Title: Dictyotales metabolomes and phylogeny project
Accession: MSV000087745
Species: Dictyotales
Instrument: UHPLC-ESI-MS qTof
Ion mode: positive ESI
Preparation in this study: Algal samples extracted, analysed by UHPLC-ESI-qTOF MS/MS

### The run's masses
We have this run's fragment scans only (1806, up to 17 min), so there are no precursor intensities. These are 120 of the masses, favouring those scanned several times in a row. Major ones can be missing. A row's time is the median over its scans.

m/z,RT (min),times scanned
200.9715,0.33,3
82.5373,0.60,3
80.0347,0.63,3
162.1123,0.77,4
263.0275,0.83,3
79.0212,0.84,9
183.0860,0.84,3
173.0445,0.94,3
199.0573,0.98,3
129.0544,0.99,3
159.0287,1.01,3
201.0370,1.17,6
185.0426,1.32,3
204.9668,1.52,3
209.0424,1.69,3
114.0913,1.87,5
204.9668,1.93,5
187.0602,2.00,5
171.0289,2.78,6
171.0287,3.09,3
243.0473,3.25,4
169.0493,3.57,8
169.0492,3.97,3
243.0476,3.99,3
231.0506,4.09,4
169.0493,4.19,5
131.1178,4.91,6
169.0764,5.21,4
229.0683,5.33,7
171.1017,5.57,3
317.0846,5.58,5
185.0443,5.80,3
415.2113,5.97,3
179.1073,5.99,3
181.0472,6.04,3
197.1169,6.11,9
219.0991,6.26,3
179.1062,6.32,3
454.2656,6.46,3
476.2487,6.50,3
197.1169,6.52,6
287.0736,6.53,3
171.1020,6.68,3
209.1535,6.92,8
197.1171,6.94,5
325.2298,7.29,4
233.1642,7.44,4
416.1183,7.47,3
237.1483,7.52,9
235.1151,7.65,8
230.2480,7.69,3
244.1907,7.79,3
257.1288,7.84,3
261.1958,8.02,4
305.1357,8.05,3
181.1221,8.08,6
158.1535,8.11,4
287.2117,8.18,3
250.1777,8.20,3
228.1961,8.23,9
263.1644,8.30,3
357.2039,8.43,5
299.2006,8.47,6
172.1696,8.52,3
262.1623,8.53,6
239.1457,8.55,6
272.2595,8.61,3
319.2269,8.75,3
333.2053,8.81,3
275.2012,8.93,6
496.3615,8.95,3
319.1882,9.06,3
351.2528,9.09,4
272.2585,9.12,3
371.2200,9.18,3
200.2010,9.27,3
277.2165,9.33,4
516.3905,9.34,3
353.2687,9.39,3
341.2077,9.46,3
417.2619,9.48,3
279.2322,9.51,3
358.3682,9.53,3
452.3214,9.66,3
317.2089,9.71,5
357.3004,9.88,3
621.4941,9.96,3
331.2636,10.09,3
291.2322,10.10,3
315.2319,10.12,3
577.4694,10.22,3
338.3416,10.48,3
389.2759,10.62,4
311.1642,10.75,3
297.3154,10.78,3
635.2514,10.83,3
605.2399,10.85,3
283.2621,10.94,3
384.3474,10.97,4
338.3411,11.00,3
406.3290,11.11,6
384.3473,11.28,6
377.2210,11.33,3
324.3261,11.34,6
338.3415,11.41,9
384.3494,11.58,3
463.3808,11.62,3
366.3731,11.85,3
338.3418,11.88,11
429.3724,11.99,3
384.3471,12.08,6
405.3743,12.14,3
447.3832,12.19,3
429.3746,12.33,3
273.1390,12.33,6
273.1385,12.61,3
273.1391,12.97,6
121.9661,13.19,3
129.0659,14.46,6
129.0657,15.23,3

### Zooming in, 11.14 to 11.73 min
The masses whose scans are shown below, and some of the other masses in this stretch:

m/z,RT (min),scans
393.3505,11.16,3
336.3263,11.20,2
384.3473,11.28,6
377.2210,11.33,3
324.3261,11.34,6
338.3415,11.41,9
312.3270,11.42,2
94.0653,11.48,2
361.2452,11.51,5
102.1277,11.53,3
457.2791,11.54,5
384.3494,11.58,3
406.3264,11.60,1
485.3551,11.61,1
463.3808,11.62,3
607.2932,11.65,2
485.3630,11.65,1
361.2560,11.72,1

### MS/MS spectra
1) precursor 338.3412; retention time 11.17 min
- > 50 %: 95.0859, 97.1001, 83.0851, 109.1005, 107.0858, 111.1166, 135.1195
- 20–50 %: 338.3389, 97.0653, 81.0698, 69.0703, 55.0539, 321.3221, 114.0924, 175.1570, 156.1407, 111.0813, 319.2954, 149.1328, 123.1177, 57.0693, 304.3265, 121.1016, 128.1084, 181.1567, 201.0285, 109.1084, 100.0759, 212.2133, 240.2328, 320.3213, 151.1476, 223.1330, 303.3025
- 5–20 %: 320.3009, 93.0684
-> Candidate ion formulas, none certain: C22H44NO+, score 0.79. If right, neutral C22H43NO, [M+H]+. Under C22H44NO+: fragments: 303.3025 C22H39+, 240.2328 C15H30NO+, 151.1476 C11H19+, 149.1328 C11H17+, 123.1177 C9H15+, 121.1016 C9H13+, 111.1166 C8H15+, 111.0813 C7H11O+, 109.1005 C8H13+, 107.0858 C8H11+, 100.0759 C5H10NO+, 97.1001 C7H13+, 97.0653 C6H9O+, 95.0859 C7H11+, 83.0851 C6H11+, 81.0698 C6H9+, 69.0703 C5H9+, 57.0693 C4H9+, 55.0539 C4H7+.

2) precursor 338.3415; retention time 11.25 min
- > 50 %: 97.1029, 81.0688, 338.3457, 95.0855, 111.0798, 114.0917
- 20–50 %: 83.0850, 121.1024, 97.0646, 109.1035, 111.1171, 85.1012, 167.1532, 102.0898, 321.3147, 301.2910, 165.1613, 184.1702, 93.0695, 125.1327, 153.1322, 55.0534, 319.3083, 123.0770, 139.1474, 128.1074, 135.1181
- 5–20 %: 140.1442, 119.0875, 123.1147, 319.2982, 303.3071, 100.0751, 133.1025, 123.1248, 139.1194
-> Mass differences fit NH3 to 321.3147. Low-mass fragments fit 140.1442 C9H18N+, 139.1474 C10H19+, 128.1074 C7H14NO+, 125.1327 C9H17+, 114.0917 C6H12NO+, 111.1171 C8H15+, 95.0855 C7H11+, 93.0695 C7H9+, 85.1012 C6H13+, 83.0850 C6H11+, 55.0534 C4H7+.

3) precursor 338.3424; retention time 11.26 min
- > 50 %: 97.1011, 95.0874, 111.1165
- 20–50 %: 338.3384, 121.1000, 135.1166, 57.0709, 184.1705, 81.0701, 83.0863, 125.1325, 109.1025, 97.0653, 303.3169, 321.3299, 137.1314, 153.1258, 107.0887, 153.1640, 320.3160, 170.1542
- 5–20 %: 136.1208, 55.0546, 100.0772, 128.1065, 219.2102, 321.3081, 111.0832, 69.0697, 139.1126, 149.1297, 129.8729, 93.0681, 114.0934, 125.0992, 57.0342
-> Tentative composition C22H44NO+. Possibly formed in the source.

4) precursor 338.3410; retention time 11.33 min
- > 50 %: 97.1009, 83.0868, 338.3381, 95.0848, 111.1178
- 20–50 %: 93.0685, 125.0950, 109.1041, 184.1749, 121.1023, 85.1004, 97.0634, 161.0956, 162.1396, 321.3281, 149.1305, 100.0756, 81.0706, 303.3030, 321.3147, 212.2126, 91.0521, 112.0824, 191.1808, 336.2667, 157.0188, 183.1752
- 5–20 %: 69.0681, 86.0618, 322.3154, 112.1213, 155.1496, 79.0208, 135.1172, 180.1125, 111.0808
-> Mass differences fit NH3 to 321.3147, H2O + NH3 to 303.3030. Low-mass fragments fit 135.1172 C10H15+, 111.1178 C8H15+, 111.0808 C7H11O+, 97.1009 C7H13+, 95.0848 C7H11+, 85.1004 C6H13+, 81.0706 C6H9+.

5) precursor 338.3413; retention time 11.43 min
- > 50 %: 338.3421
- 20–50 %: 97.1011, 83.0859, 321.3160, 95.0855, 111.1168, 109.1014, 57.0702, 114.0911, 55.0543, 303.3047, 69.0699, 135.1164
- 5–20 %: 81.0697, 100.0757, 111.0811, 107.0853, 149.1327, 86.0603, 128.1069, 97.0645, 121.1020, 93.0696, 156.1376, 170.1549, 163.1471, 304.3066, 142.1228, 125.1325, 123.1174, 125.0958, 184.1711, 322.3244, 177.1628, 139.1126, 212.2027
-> The ion is C22H44NO+.
Annotated peaks:
  338.3421: C22H44NO+ precursor
  321.3160: C22H41O+ (NH3 lost)
  303.3047: C22H39+ (H2O + NH3 lost)
  177.1628: C13H21+
  170.1549: C10H20NO+
  163.1471: C12H19+
  156.1376: C9H18NO+
  149.1327: C11H17+
  142.1228: C8H16NO+
  139.1126: C9H15O+
  135.1164: C10H15+
  128.1069: C7H14NO+
  125.1325: C9H17+
  125.0958: C8H13O+
  123.1174: C9H15+
  121.1020: C9H13+
  114.0911: C6H12NO+
  111.1168: C8H15+
  111.0811: C7H11O+
  109.1014: C8H13+
  107.0853: C8H11+
  100.0757: C5H10NO+
  97.1011: C7H13+
  97.0645: C6H9O+
  95.0855: C7H11+
  93.0696: C7H9+
  86.0603: C4H8NO+
  83.0859: C6H11+
  81.0697: C6H9+
  69.0699: C5H9+
  57.0702: C4H9+
  55.0543: C4H7+

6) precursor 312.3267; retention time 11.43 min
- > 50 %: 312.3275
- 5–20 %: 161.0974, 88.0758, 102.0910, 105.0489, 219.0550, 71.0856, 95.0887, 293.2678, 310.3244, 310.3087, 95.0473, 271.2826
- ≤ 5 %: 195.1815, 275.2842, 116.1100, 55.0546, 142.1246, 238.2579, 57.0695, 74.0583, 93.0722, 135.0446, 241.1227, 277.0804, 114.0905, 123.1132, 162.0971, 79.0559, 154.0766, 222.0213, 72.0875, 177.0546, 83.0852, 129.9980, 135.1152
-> Tentative composition C20H42NO+.

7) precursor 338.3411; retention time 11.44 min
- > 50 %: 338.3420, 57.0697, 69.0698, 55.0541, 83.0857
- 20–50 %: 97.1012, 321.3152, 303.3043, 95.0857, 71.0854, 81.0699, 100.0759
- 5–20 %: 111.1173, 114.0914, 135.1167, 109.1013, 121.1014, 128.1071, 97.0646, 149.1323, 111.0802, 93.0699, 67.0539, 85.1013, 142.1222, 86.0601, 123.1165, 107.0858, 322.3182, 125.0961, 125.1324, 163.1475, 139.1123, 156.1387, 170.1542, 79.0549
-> C22H43NO, seen as [M+H]+: FA 22:1 amide.
Annotated peaks:
  338.3420: C22H44NO+ precursor
  321.3152: C22H41O+ (NH3 lost)
  303.3043: C22H39+ (H2O + NH3 lost)
  170.1542: C10H20NO+
  163.1475: C12H19+
  156.1387: C9H18NO+
  149.1323: C11H17+
  142.1222: C8H16NO+
  139.1123: C9H15O+
  135.1167: C10H15+
  128.1071: C7H14NO+
  125.1324: C9H17+
  125.0961: C8H13O+
  123.1165: C9H15+
  121.1014: C9H13+
  114.0914: C6H12NO+
  111.1173: C8H15+
  111.0802: C7H11O+
  109.1013: C8H13+
  107.0858: C8H11+
  100.0759: C5H10NO+
  97.1012: C7H13+
  97.0646: C6H9O+
  95.0857: C7H11+
  93.0699: C7H9+
  86.0601: C4H8NO+
  85.1013: C6H13+
  83.0857: C6H11+
  81.0699: C6H9+
  79.0549: C6H7+
  71.0854: C5H11+
  69.0698: C5H9+
  67.0539: C5H7+
  57.0697: C4H9+
  55.0541: C4H7+

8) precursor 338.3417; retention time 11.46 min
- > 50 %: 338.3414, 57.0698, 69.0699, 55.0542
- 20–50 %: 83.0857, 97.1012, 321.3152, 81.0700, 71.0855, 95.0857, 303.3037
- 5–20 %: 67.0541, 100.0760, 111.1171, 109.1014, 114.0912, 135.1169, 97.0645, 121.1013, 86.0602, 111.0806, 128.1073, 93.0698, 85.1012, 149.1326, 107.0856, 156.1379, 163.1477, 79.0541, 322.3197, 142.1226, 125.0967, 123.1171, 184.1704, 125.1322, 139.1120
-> Lipid FA 22:1 amide (C22H43NO, [M+H]+), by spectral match.
Annotated peaks:
  338.3414: C22H44NO+ precursor
  321.3152: C22H41O+ (NH3 lost)
  303.3037: C22H39+ (H2O + NH3 lost)
  163.1477: C12H19+
  156.1379: C9H18NO+
  149.1326: C11H17+
  142.1226: C8H16NO+
  139.1120: C9H15O+
  135.1169: C10H15+
  128.1073: C7H14NO+
  125.1322: C9H17+
  125.0967: C8H13O+
  123.1171: C9H15+
  121.1013: C9H13+
  114.0912: C6H12NO+
  111.1171: C8H15+
  111.0806: C7H11O+
  109.1014: C8H13+
  107.0856: C8H11+
  100.0760: C5H10NO+
  97.1012: C7H13+
  97.0645: C6H9O+
  95.0857: C7H11+
  93.0698: C7H9+
  86.0602: C4H8NO+
  85.1012: C6H13+
  83.0857: C6H11+
  81.0700: C6H9+
  79.0541: C6H7+
  71.0855: C5H11+
  69.0699: C5H9+
  67.0541: C5H7+
  57.0698: C4H9+
  55.0542: C4H7+

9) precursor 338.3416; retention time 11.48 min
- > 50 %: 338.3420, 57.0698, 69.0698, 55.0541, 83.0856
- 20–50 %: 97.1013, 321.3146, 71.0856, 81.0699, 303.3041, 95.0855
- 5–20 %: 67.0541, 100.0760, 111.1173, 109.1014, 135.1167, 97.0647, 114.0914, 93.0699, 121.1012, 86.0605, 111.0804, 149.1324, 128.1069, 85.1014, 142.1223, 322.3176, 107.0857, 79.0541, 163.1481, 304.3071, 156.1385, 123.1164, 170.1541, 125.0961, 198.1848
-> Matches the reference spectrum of FA 22:1 amide: C22H43NO, ion [M+H]+. Class: fatty acid amide.
Annotated peaks:
  338.3420: C22H44NO+ precursor
  321.3146: C22H41O+ (NH3 lost)
  303.3041: C22H39+ (H2O + NH3 lost)
  198.1848: C12H24NO+
  170.1541: C10H20NO+
  163.1481: C12H19+
  156.1385: C9H18NO+
  149.1324: C11H17+
  142.1223: C8H16NO+
  135.1167: C10H15+
  128.1069: C7H14NO+
  125.0961: C8H13O+
  123.1164: C9H15+
  121.1012: C9H13+
  114.0914: C6H12NO+
  111.1173: C8H15+
  111.0804: C7H11O+
  109.1014: C8H13+
  107.0857: C8H11+
  100.0760: C5H10NO+
  97.1013: C7H13+
  97.0647: C6H9O+
  95.0855: C7H11+
  93.0699: C7H9+
  86.0605: C4H8NO+
  85.1014: C6H13+
  83.0856: C6H11+
  81.0699: C6H9+
  79.0541: C6H7+
  71.0856: C5H11+
  69.0698: C5H9+
  67.0541: C5H7+
  57.0698: C4H9+
  55.0541: C4H7+

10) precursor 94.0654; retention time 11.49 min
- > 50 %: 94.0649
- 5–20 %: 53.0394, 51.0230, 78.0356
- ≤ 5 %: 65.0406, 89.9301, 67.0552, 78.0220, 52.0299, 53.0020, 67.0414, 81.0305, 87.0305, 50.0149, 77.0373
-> The ion is C6H8N+. Class: Pyridines and derivatives.
Annotated peaks:
  94.0649: C6H8N+ precursor
  67.0552: C5H7+ (HCN lost)
  53.0394: C4H5+ (C2H3N lost)
  51.0230: C4H3+ (C2H5N lost)

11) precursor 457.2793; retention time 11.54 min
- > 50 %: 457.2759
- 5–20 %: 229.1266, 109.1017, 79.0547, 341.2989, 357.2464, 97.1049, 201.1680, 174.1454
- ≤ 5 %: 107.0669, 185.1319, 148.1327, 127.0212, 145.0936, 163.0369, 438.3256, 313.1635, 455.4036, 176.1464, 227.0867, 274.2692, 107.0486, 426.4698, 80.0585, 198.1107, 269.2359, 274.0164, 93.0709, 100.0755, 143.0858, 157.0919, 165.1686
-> Tentative composition C24H41O8+. This scan alone may not settle the call.

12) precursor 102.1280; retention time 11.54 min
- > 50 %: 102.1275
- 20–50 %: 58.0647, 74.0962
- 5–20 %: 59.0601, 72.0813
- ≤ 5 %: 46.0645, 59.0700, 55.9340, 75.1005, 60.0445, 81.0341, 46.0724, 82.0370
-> [M+H]+ of C6H15N, probably Triethylamine, CCN(CC)CC. Class: Organonitrogen compounds.
Candidates for C6H15N [M+H]+, with the chance of each:
  82% Triethylamine, CCN(CC)CC
  18% other
Annotated peaks:
  102.1275: C6H16N+ precursor
  74.0962: C4H12N+ (C2H4 lost)
  72.0813: C4H10N+ (C2H6 lost)
  58.0647: C3H8N+ (C3H8 lost)
  46.0645: C2H8N+ (C4H8 lost)

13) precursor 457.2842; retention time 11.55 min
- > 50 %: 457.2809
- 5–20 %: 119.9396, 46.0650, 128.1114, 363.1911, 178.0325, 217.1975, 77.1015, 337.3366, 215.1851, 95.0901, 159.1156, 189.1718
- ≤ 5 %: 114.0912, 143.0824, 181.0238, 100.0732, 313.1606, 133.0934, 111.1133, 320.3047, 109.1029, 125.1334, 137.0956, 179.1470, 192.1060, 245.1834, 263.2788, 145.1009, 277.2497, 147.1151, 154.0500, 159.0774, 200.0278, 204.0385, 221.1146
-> Low-mass fragments fit 145.1009 C11H13+, 125.1334 C9H17+, 46.0650 C2H8N+.

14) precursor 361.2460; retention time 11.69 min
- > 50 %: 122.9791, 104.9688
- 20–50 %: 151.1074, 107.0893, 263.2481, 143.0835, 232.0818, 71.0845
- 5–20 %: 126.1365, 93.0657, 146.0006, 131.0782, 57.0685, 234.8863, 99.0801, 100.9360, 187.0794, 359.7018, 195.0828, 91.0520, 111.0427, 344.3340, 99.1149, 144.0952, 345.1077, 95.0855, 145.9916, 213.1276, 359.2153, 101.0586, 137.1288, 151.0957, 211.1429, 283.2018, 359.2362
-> Low-mass fragments fit 151.1074 C5H15N2O3+, 95.0855 C7H11+, 71.0845 C5H11+.

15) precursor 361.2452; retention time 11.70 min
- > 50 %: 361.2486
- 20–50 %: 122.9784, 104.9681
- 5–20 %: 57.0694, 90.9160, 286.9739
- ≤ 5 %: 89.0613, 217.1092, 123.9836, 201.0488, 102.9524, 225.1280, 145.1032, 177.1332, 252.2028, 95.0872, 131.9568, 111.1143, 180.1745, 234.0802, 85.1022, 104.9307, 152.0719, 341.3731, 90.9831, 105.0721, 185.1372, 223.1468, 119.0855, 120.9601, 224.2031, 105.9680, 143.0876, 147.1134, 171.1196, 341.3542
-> Low-mass fragments fit 85.1022 C6H13+, 57.0694 C4H9+.

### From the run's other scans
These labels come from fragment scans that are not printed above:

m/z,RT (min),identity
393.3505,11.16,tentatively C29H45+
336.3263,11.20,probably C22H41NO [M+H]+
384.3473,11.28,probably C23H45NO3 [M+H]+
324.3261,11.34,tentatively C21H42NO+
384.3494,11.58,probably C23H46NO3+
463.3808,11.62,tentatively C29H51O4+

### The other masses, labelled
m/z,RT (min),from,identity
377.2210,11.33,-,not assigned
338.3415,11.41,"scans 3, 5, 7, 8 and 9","putatively FA 22:1 amide, C22H43NO [M+H]+, usually a lab contaminant"
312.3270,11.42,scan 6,tentatively C20H42NO+
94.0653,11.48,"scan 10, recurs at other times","C6H8N+ (perhaps background, or a peak's tail)"
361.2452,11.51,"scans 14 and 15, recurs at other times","not assigned (perhaps background, or a peak's tail)"
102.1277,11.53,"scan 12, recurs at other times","likely Triethylamine, C6H15N [M+H]+, usually a lab contaminant (perhaps background, or a peak's tail)"
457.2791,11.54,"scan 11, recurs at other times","tentatively C24H41O8+ (perhaps background, or a peak's tail)"
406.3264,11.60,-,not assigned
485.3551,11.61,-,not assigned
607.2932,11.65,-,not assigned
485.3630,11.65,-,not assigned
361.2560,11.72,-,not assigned